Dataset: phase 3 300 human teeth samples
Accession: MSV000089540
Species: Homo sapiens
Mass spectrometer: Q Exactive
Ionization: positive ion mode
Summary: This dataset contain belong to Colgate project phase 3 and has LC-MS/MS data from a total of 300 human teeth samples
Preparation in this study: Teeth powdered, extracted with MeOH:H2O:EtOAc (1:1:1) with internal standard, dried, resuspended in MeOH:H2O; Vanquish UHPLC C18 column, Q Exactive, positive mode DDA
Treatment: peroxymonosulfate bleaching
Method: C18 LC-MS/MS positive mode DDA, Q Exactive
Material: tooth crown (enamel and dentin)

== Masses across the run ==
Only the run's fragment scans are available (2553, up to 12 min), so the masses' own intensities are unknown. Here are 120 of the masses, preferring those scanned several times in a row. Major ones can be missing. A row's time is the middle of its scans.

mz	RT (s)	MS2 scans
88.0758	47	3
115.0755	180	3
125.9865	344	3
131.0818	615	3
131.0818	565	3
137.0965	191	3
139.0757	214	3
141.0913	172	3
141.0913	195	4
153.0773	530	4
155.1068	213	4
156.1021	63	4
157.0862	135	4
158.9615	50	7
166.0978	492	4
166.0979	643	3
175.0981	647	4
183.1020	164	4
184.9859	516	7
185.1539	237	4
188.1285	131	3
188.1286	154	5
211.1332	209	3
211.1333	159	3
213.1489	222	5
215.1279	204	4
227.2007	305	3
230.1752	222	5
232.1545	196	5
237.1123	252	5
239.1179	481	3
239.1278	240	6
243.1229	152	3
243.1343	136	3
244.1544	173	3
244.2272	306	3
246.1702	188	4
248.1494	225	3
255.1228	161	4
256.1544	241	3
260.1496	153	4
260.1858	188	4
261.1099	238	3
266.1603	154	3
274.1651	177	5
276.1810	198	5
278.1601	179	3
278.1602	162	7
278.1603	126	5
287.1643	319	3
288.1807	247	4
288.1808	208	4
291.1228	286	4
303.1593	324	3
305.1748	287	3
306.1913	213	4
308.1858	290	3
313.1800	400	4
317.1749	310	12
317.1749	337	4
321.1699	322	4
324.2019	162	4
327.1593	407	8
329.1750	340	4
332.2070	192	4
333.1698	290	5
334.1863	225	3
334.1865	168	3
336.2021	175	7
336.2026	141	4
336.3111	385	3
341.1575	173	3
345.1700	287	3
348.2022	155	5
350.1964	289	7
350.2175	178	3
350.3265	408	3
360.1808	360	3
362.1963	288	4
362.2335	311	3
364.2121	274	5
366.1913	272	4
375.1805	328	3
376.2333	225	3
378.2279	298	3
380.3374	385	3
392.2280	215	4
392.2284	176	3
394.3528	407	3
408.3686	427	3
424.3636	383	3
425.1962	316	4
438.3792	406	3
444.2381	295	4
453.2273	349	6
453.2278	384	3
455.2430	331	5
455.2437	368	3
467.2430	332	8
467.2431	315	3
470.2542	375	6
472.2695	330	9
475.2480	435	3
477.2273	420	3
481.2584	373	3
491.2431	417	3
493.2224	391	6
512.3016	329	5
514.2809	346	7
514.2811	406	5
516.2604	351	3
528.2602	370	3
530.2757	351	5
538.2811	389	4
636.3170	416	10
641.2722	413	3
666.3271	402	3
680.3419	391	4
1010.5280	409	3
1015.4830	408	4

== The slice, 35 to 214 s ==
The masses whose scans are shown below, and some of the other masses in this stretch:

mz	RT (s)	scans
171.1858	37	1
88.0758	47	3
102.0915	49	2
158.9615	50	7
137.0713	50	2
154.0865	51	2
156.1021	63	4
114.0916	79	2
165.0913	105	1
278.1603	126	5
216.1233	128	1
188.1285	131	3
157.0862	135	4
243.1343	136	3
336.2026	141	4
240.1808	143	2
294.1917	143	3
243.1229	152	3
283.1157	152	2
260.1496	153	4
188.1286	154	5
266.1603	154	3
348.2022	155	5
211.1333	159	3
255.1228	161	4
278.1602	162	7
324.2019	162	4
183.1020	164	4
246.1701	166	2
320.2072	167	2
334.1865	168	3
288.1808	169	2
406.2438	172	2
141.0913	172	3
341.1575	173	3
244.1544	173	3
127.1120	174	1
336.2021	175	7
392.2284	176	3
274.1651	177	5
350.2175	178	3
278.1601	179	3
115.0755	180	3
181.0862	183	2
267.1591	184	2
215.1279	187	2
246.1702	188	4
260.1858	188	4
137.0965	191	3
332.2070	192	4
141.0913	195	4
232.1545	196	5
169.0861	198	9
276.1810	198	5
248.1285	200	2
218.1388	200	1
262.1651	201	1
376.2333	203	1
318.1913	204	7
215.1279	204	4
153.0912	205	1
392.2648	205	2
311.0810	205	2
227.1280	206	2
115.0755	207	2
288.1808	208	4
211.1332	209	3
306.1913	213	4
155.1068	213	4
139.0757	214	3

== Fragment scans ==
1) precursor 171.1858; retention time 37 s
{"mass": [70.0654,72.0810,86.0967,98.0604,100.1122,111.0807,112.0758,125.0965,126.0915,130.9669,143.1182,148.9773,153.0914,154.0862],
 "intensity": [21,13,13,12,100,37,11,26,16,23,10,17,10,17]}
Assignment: Ion C10H23N2+, likely [M+H]+ of C10H22N2; structure open. Much of the strong signal is not assigned to this ion.

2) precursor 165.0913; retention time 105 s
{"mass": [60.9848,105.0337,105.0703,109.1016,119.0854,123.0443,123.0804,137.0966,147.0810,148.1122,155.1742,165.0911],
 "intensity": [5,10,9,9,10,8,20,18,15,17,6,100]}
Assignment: Ion C10H13O2+, likely [M+H]+ of C10H12O2; structure open. (p = 0.99).
Candidates for C10H12O2 [M+H]+, with the chance of each: 3(p-tolyl)propionic-acid, Cc1ccc(CCC(=O)O)cc1 (0.04); 1-phenylethyl acetate, CC(=O)OC(C)c1ccccc1 (0.03); 5-hex-2-enylidenefuran-2-one, CCCC=CC=C1C=CC(=O)O1 (0.03); something else (0.90)
Peaks: 105.0337 = C7H5O+ (loss of C3H8O); 105.0703 = C8H9+ (loss of C2H4O2); 109.1016 = C8H13+ (loss of C2O2); 119.0854 = C9H11+ (loss of CH2O2); 123.0443 = C7H7O2+ (loss of C3H6); 137.0966 = C9H13O+ (loss of CO); 147.0810 = C10H11O+ (loss of H2O); 165.0911 = C10H13O2+ (precursor)

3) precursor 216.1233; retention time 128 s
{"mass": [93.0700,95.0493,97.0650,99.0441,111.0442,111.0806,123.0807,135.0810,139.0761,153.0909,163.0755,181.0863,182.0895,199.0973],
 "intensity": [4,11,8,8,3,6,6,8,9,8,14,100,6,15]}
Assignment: Level 3: related to the [M+NH4]+ ion of 2-((1S)-1-Hydroxypentyl)-4-methoxy-2,3-dihydropyran-6-one, CCCCC(O)C1CC(OC)=CC(=O)O1, with -CH4 (-16.0313 Da). Ion C10H18NO4+, neutral C10H14O4. The link is tentative.
Peaks: 93.0700 = C7H9+; 95.0493 = C6H7O+; 97.0650 = C6H9O+; 111.0442 = C6H7O2+; 111.0806 = C7H11O+; 135.0810 = C9H11O+; 139.0761 = C8H11O2+ (loss of C2H7NO2); 153.0909 = C9H13O2+ (loss of CH5NO2); 163.0755 = C10H11O2+ (loss of 2 H2O + NH3); 181.0863 = C10H13O3+ (loss of H2O + NH3); 199.0973 = C10H15O4+ (loss of NH3)

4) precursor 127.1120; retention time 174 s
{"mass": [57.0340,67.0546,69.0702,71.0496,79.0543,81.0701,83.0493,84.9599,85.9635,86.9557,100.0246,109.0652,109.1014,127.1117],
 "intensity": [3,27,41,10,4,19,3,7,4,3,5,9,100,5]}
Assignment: The ion is C8H15O+. (p = 1.00).
Peaks: 67.0546 = C5H7+ (loss of C3H8O); 69.0702 = C5H9+ (loss of C3H6O); 71.0496 = C4H7O+ (loss of C4H8); 79.0543 = C6H7+; 81.0701 = C6H9+ (loss of C2H6O); 109.1014 = C8H13+ (loss of H2O); 127.1117 = C8H15O+ (precursor)

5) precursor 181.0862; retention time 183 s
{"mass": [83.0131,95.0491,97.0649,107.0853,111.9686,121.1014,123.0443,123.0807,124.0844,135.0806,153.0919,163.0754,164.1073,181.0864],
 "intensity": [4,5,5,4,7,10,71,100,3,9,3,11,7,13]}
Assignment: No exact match. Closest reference: Vanillin, COc1cc(C=O)ccc1O ([M+H]+ 153.0546), shifted by +28.0313 (+C2H4). Likely C10H12O3, observed as [M+H]+. The link is tentative.
Peaks: 95.0491 = C6H7O+ (loss of C4H6O2); 97.0649 = C6H9O+ (loss of C4H4O2); 107.0853 = C8H11+ (loss of C2H2O3); 123.0443 = C7H7O2+ (loss of C3H6O); 135.0806 = C9H11O+ (loss of CH2O2); 153.0919 = C9H13O2+ (loss of CO); 163.0754 = C10H11O2+ (loss of H2O); 181.0864 = C10H13O3+ (precursor)

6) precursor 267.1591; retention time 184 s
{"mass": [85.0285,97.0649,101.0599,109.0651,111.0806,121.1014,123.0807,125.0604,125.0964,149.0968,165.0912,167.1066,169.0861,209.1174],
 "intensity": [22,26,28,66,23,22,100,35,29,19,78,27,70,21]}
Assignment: The ion is C15H23O4+. (p = 0.99).
Peaks: 85.0285 = C4H5O2+; 97.0649 = C6H9O+; 101.0599 = C5H9O2+; 109.0651 = C7H9O+; 111.0806 = C7H11O+; 121.1014 = C9H13+; 125.0604 = C7H9O2+; 125.0964 = C8H13O+; 149.0968 = C10H13O+; 165.0912 = C10H13O2+; 167.1066 = C10H15O2+; 169.0861 = C9H13O3+ (loss of C6H10O); 209.1174 = C12H17O3+ (loss of C3H6O)

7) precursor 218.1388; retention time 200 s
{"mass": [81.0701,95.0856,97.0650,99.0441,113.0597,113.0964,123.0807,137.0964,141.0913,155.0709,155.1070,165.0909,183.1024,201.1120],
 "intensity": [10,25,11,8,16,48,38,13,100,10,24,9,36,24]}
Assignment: The ion is C10H20NO4+. (p = 1.00).
Peaks: 81.0701 = C6H9+; 95.0856 = C7H11+; 97.0650 = C6H9O+; 99.0441 = C5H7O2+; 113.0597 = C6H9O2+; 113.0964 = C7H13O+; 137.0964 = C9H13O+; 141.0913 = C8H13O2+ (loss of C2H7NO2); 155.0709 = C8H11O3+; 155.1070 = C9H15O2+ (loss of CH5NO2); 165.0909 = C10H13O2+ (loss of 2 H2O + NH3); 183.1024 = C10H15O3+ (loss of H2O + NH3); 201.1120 = C10H17O4+ (loss of NH3)

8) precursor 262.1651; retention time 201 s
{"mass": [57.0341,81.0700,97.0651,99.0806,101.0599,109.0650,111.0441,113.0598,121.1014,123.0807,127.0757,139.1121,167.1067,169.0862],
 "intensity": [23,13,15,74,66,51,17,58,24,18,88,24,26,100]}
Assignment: Ion C12H24NO5+, likely [M+NH4]+ of C12H20O5; structure open. (p = 0.96).
Peaks: 57.0341 = C3H5O+; 81.0700 = C6H9+; 97.0651 = C6H9O+; 99.0806 = C6H11O+; 101.0599 = C5H9O2+; 109.0650 = C7H9O+; 111.0441 = C6H7O2+; 113.0598 = C6H9O2+; 121.1014 = C9H13+; 127.0757 = C7H11O2+; 139.1121 = C9H15O+; 167.1067 = C10H15O2+; 169.0862 = C9H13O3+

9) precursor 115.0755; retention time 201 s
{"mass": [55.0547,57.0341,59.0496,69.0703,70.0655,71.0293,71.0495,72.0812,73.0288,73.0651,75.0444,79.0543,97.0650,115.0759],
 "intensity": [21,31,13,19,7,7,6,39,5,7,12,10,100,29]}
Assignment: Ion C6H11O2+, likely [M+H]+ of C6H10O2; structure open. (p = 0.96).
Candidates for C6H10O2 [M+H]+, with the chance of each: Hexane-2,5-dione, CC(=O)CCC(C)=O (0.09); 4-hydroxyhex-4-en-2-one, CC=C(O)CC(C)=O (0.08); 1-prop-1-en-2-yloxypropan-2-one, C=C(C)OCC(C)=O (0.04); something else (0.79)
Peaks: 55.0547 = C4H7+ (loss of C2H4O2); 57.0341 = C3H5O+ (loss of C3H6O); 59.0496 = C3H7O+ (loss of C3H4O); 69.0703 = C5H9+ (loss of CH2O2); 71.0495 = C4H7O+ (loss of C2H4O); 73.0288 = C3H5O2+ (loss of C3H6); 73.0651 = C4H9O+ (loss of C2H2O); 75.0444 = C3H7O2+ (loss of C3H4); 79.0543 = C6H7+ (loss of 2 H2O); 97.0650 = C6H9O+ (loss of H2O); 115.0759 = C6H11O2+ (precursor)

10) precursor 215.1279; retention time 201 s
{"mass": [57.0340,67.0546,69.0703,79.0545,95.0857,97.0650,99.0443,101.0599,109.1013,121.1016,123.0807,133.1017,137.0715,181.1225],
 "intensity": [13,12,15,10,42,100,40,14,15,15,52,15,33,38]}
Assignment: Ion C11H19O4+, likely [M+H]+ of C11H18O4; structure open. (p = 0.92).
Peaks: 57.0340 = C3H5O+; 67.0546 = C5H7+; 69.0703 = C5H9+; 79.0545 = C6H7+; 95.0857 = C7H11+; 97.0650 = C6H9O+; 99.0443 = C5H7O2+; 101.0599 = C5H9O2+; 109.1013 = C8H13+; 121.1016 = C9H13+ (loss of C2H6O4); 133.1017 = C10H13+

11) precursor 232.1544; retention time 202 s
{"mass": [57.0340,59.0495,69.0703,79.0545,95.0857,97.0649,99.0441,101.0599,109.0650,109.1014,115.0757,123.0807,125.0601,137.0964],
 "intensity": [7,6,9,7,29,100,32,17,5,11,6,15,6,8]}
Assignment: The ion is C11H22NO4+. (p = 1.00).
Peaks: 57.0340 = C3H5O+; 59.0495 = C3H7O+; 69.0703 = C5H9+; 79.0545 = C6H7+; 95.0857 = C7H11+; 97.0649 = C6H9O+; 99.0441 = C5H7O2+; 101.0599 = C5H9O2+; 109.0650 = C7H9O+; 109.1014 = C8H13+; 115.0757 = C6H11O2+; 125.0601 = C7H9O2+; 137.0964 = C9H13O+

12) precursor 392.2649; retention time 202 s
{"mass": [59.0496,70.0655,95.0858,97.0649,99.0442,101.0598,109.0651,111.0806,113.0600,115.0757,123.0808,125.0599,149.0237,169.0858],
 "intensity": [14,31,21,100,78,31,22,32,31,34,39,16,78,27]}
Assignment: The ion is C19H38NO7+. (p = 0.95).
Peaks: 59.0496 = C3H7O+; 95.0858 = C7H11+; 97.0649 = C6H9O+; 99.0442 = C5H7O2+; 101.0598 = C5H9O2+; 109.0651 = C7H9O+; 111.0806 = C7H11O+; 113.0600 = C6H9O2+; 115.0757 = C6H11O2+; 125.0599 = C7H9O2+; 149.0237 = C8H5O3+; 169.0858 = C9H13O3+

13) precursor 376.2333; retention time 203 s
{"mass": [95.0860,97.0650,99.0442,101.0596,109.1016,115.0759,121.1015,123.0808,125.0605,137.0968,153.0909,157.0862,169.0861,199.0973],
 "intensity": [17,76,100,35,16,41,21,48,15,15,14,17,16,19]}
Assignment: Ion C18H34NO7+, likely [M+NH4]+ of C18H30O7; structure open. (p = 0.94).
Peaks: 95.0860 = C7H11+; 97.0650 = C6H9O+; 99.0442 = C5H7O2+; 101.0596 = C5H9O2+; 109.1016 = C8H13+; 115.0759 = C6H11O2+; 121.1015 = C9H13+; 125.0605 = C7H9O2+; 137.0968 = C9H13O+; 153.0909 = C9H13O2+; 157.0862 = C8H13O3+; 169.0861 = C9H13O3+; 199.0973 = C10H15O4+

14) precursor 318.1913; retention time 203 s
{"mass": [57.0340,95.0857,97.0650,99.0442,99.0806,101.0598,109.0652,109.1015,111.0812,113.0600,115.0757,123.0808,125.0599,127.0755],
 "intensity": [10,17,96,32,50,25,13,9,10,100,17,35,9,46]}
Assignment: Ion C15H28NO6+, likely [M+NH4]+ of C15H24O6; structure open. (p = 0.95).
Peaks: 57.0340 = C3H5O+; 95.0857 = C7H11+; 97.0650 = C6H9O+; 99.0442 = C5H7O2+; 99.0806 = C6H11O+; 101.0598 = C5H9O2+; 109.0652 = C7H9O+; 109.1015 = C8H13+; 111.0812 = C7H11O+; 113.0600 = C6H9O2+; 115.0757 = C6H11O2+; 125.0599 = C7H9O2+; 127.0755 = C7H11O2+

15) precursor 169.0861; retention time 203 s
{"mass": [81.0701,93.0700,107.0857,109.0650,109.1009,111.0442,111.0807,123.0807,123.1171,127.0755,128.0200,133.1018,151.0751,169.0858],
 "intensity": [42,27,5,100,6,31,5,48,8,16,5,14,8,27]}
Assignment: The ion is C9H13O3+. (p = 1.00).
Peaks: 81.0701 = C6H9+ (loss of C3H4O3); 93.0700 = C7H9+ (loss of C2H4O3); 107.0857 = C8H11+ (loss of CH2O3); 109.0650 = C7H9O+ (loss of C2H4O2); 111.0442 = C6H7O2+ (loss of C3H6O); 111.0807 = C7H11O+ (loss of C2H2O2); 127.0755 = C7H11O2+ (loss of C2H2O); 151.0751 = C9H11O2+ (loss of H2O); 169.0858 = C9H13O3+ (precursor)

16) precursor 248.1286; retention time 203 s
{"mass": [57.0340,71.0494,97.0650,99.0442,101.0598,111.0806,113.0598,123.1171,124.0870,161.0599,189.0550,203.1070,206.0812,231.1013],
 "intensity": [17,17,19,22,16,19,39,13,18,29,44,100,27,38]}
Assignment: The ion is C14H18NO3+. (p = 1.00).
Peaks: 57.0340 = C3H5O+; 71.0494 = C4H7O+; 97.0650 = C6H9O+; 99.0442 = C5H7O2+; 101.0598 = C5H9O2+; 111.0806 = C7H11O+; 113.0598 = C6H9O2+; 123.1171 = C9H15+; 161.0599 = C10H9O2+ (loss of C4H9NO); 189.0550 = C11H9O3+ (loss of C3H9N); 203.1070 = C13H15O2+ (loss of CH3NO); 206.0812 = C11H12NO3+ (loss of C3H6); 231.1013 = C14H15O3+ (loss of NH3)

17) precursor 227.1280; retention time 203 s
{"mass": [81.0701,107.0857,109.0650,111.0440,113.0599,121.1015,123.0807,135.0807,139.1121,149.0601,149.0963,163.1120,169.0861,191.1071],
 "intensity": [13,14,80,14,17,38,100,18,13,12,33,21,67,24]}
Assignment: The ion is C12H19O4+. (p = 1.00).
Peaks: 81.0701 = C6H9+; 107.0857 = C8H11+; 109.0650 = C7H9O+; 111.0440 = C6H7O2+; 113.0599 = C6H9O2+; 121.1015 = C9H13+; 135.0807 = C9H11O+ (loss of C3H8O3); 139.1121 = C9H15O+ (loss of C3H4O3); 149.0601 = C9H9O2+; 149.0963 = C10H13O+ (loss of C2H6O3); 163.1120 = C11H15O+ (loss of CH2O2 + H2O); 169.0861 = C9H13O3+ (loss of C3H6O); 191.1071 = C12H15O2+ (loss of 2 H2O)

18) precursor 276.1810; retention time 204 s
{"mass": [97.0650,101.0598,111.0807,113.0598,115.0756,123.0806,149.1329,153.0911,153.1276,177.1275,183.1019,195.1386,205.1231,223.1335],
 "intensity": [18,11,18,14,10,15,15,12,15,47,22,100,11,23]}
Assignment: Ion C13H26NO5+, likely [M+NH4]+ of C13H22O5; structure open. (p = 0.96).
Peaks: 97.0650 = C6H9O+; 101.0598 = C5H9O2+; 111.0807 = C7H11O+; 113.0598 = C6H9O2+; 115.0756 = C6H11O2+; 149.1329 = C11H17+; 153.1276 = C10H17O+; 177.1275 = C12H17O+; 183.1019 = C10H15O3+; 195.1386 = C12H19O2+; 205.1231 = C13H17O2+; 223.1335 = C13H19O3+ (loss of 2 H2O + NH3)

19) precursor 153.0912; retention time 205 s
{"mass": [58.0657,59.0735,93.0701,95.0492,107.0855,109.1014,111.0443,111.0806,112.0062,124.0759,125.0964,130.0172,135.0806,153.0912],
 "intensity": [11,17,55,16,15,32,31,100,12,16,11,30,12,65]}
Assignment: The ion is C9H13O2+. (p = 0.99).
Peaks: 93.0701 = C7H9+ (loss of C2H4O2); 95.0492 = C6H7O+ (loss of C3H6O); 107.0855 = C8H11+ (loss of CH2O2); 109.1014 = C8H13+ (loss of CO2); 111.0443 = C6H7O2+ (loss of C3H6); 111.0806 = C7H11O+ (loss of C2H2O); 125.0964 = C8H13O+ (loss of CO); 135.0806 = C9H11O+ (loss of H2O); 153.0912 = C9H13O2+ (precursor)

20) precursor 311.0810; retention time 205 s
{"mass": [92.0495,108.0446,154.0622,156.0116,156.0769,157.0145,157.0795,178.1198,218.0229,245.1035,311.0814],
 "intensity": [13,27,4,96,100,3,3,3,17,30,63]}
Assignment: Level 2: Sulfadimethoxine | C12H14N4O4S | [M+H]+ | O(C)c1nc(NS(=O)(=O)c2ccc(N)cc2)cc(OC)n1 The isomer Sulfadoxine (COc1ncnc(NS(=O)(=O)c2ccc(N)cc2)c1OC) fits about as well. Compound class: Benzene and substituted derivatives.
Peaks: 92.0495 = C6H6N+; 108.0446 = C6H6NO+; 156.0116 = C6H6NO2S+; 156.0769 = C6H10N3O2+; 218.0229 = C6H8N3O4S+ (loss of C6H7N); 245.1035 = C12H13N4O2+ (loss of H2O2S); 311.0814 = C12H15N4O4S+ (precursor)

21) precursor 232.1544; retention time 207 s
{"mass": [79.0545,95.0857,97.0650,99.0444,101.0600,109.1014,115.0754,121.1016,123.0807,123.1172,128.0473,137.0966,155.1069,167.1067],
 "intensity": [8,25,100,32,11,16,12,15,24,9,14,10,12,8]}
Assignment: Ion C11H22NO4+, likely [M+NH4]+ of C11H18O4; structure open. (p = 0.91).
Peaks: 79.0545 = C6H7+; 95.0857 = C7H11+; 97.0650 = C6H9O+; 99.0444 = C5H7O2+; 101.0600 = C5H9O2+; 109.1014 = C8H13+; 115.0754 = C6H11O2+; 121.1016 = C9H13+; 123.1172 = C9H15+; 137.0966 = C9H13O+; 155.1069 = C9H15O2+ (loss of C2H7NO2); 167.1067 = C10H15O2+

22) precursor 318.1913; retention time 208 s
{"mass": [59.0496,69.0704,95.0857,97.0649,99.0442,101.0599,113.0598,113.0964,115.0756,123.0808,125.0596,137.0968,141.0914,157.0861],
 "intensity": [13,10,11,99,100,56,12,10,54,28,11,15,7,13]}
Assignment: The ion is C15H28NO6+. (p = 0.98).
Peaks: 59.0496 = C3H7O+; 69.0704 = C5H9+; 95.0857 = C7H11+; 97.0649 = C6H9O+; 99.0442 = C5H7O2+; 101.0599 = C5H9O2+; 113.0598 = C6H9O2+; 113.0964 = C7H13O+; 115.0756 = C6H11O2+; 125.0596 = C7H9O2+; 137.0968 = C9H13O+; 141.0914 = C8H13O2+; 157.0861 = C8H13O3+

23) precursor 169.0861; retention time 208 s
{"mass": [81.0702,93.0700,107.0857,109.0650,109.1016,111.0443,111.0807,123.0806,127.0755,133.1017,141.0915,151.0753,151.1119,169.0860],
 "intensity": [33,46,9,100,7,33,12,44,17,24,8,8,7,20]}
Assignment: The ion is C9H13O3+. (p = 0.92).
Peaks: 81.0702 = C6H9+ (loss of C3H4O3); 93.0700 = C7H9+ (loss of C2H4O3); 107.0857 = C8H11+ (loss of CH2O3); 109.0650 = C7H9O+ (loss of C2H4O2); 111.0443 = C6H7O2+ (loss of C3H6O); 111.0807 = C7H11O+ (loss of C2H2O2); 127.0755 = C7H11O2+ (loss of C2H2O); 141.0915 = C8H13O2+ (loss of CO); 151.0753 = C9H11O2+ (loss of H2O); 169.0860 = C9H13O3+ (precursor)

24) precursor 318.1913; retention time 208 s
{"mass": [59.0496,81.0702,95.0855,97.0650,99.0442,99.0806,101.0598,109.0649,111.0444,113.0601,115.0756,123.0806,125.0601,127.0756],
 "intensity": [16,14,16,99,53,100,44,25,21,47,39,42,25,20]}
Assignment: Ion C15H28NO6+, likely [M+NH4]+ of C15H24O6; structure open. (p = 0.94).
Peaks: 59.0496 = C3H7O+; 81.0702 = C6H9+; 95.0855 = C7H11+; 97.0650 = C6H9O+; 99.0442 = C5H7O2+; 99.0806 = C6H11O+; 101.0598 = C5H9O2+; 109.0649 = C7H9O+; 111.0444 = C6H7O2+; 113.0601 = C6H9O2+; 115.0756 = C6H11O2+; 125.0601 = C7H9O2+; 127.0756 = C7H11O2+

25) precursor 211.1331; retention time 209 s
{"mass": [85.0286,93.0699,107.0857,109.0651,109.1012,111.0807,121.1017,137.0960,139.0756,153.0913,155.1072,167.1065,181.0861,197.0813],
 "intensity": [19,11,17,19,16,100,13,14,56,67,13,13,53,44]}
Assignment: The ion is C12H19O3+. (p = 0.99).
Peaks: 85.0286 = C4H5O2+; 93.0699 = C7H9+; 107.0857 = C8H11+; 109.0651 = C7H9O+; 109.1012 = C8H13+; 111.0807 = C7H11O+; 121.1017 = C9H13+ (loss of C3H6O3); 137.0960 = C9H13O+ (loss of C3H6O2); 139.0756 = C8H11O2+ (loss of C4H8O); 153.0913 = C9H13O2+ (loss of C3H6O); 155.1072 = C9H15O2+ (loss of C3H4O); 167.1065 = C10H15O2+ (loss of C2H4O); 181.0861 = C10H13O3+ (loss of C2H6)

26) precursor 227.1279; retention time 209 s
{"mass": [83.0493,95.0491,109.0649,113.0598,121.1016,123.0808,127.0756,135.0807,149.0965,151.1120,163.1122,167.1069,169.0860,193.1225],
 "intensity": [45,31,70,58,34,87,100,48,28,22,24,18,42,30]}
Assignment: The ion is C12H19O4+. (p = 1.00).
Peaks: 83.0493 = C5H7O+; 95.0491 = C6H7O+; 109.0649 = C7H9O+; 113.0598 = C6H9O2+; 121.1016 = C9H13+; 127.0756 = C7H11O2+; 135.0807 = C9H11O+ (loss of C3H8O3); 149.0965 = C10H13O+ (loss of C2H6O3); 151.1120 = C10H15O+ (loss of C2H4O3); 163.1122 = C11H15O+ (loss of CH2O2 + H2O); 167.1069 = C10H15O2+ (loss of C2H4O2); 169.0860 = C9H13O3+ (loss of C3H6O)

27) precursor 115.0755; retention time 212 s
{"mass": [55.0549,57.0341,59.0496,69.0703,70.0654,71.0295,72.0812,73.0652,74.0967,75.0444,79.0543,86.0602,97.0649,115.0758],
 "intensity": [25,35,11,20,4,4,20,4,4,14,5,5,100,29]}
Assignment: The ion is C6H11O2+. (p = 1.00).
Peaks: 55.0549 = C4H7+ (loss of C2H4O2); 57.0341 = C3H5O+ (loss of C3H6O); 59.0496 = C3H7O+ (loss of C3H4O); 69.0703 = C5H9+ (loss of CH2O2); 73.0652 = C4H9O+ (loss of C2H2O); 75.0444 = C3H7O2+ (loss of C3H4); 79.0543 = C6H7+ (loss of 2 H2O); 97.0649 = C6H9O+ (loss of H2O); 115.0758 = C6H11O2+ (precursor)

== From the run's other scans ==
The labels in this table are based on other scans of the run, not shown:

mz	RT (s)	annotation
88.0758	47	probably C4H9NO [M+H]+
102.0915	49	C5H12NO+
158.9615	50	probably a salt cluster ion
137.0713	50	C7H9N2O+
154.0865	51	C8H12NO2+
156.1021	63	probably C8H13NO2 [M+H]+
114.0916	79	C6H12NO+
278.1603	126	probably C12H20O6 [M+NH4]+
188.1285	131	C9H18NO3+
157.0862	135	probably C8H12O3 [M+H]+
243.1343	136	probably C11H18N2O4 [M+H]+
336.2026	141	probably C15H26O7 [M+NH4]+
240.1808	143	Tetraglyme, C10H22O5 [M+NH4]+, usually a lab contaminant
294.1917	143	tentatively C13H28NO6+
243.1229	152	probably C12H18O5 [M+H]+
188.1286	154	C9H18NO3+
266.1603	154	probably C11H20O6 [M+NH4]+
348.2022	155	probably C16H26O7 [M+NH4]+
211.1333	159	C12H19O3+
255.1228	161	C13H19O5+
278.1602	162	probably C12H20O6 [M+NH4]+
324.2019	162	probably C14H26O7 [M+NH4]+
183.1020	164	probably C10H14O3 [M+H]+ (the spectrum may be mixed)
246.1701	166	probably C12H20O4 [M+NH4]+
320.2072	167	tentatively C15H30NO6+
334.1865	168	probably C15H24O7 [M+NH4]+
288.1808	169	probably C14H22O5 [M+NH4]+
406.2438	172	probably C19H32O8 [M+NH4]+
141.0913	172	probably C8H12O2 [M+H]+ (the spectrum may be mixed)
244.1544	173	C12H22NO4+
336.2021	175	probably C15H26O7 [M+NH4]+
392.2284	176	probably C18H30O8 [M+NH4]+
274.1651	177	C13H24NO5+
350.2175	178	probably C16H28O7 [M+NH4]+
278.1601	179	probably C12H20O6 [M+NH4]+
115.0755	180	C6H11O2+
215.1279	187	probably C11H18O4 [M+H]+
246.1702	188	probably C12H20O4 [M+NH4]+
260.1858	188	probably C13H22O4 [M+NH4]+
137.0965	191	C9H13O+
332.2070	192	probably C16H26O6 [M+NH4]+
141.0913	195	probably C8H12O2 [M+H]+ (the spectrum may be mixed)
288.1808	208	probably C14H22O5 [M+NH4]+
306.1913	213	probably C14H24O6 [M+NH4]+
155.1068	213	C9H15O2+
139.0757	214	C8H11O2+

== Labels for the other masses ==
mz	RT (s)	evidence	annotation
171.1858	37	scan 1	probably C10H22N2 [M+H]+ (the spectrum may be mixed)
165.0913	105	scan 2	probably C10H12O2 [M+H]+
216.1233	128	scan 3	probably C10H14O4 [M+NH4]+
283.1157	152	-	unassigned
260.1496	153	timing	probably [M+NH4]+ of the molecule that gives 243.1229 (C12H18O5)
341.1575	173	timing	probably [M+Na]+ of the molecule that gives 336.2021 (C15H26O7)
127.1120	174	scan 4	C8H15O+
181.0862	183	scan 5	probably C10H12O3 [M+H]+
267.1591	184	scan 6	C15H23O4+
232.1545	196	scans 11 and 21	probably C11H18O4 [M+NH4]+
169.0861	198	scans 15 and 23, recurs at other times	C9H13O3+ (perhaps background, or a peak's tail)
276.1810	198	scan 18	probably C13H22O5 [M+NH4]+
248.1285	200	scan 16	C14H18NO3+
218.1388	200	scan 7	C10H20NO4+
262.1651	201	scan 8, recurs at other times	probably C12H20O5 [M+NH4]+ (perhaps background, or a peak's tail)
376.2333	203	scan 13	probably C18H30O7 [M+NH4]+
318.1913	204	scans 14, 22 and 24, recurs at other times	probably C15H24O6 [M+NH4]+ (perhaps background, or a peak's tail)
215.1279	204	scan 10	probably C11H18O4 [M+H]+
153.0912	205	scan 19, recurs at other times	C9H13O2+ (perhaps background, or a peak's tail)
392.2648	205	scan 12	C19H38NO7+
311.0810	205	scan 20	putatively Sulfadimethoxine or an isomer, C12H14N4O4S [M+H]+, often an added standard
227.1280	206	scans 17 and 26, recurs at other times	C12H19O4+ (perhaps background, or a peak's tail)
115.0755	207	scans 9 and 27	probably C6H10O2 [M+H]+
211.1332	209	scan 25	C12H19O3+

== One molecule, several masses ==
- At 152 s, 2 masses probably come from one molecule, C12H18O5: 243.1229 [M+H]+ and 260.1496 [M+NH4]+.
- At 175 s, 2 masses probably come from one molecule, C15H26O7: 336.2021 [M+NH4]+ and 341.1575 [M+Na]+.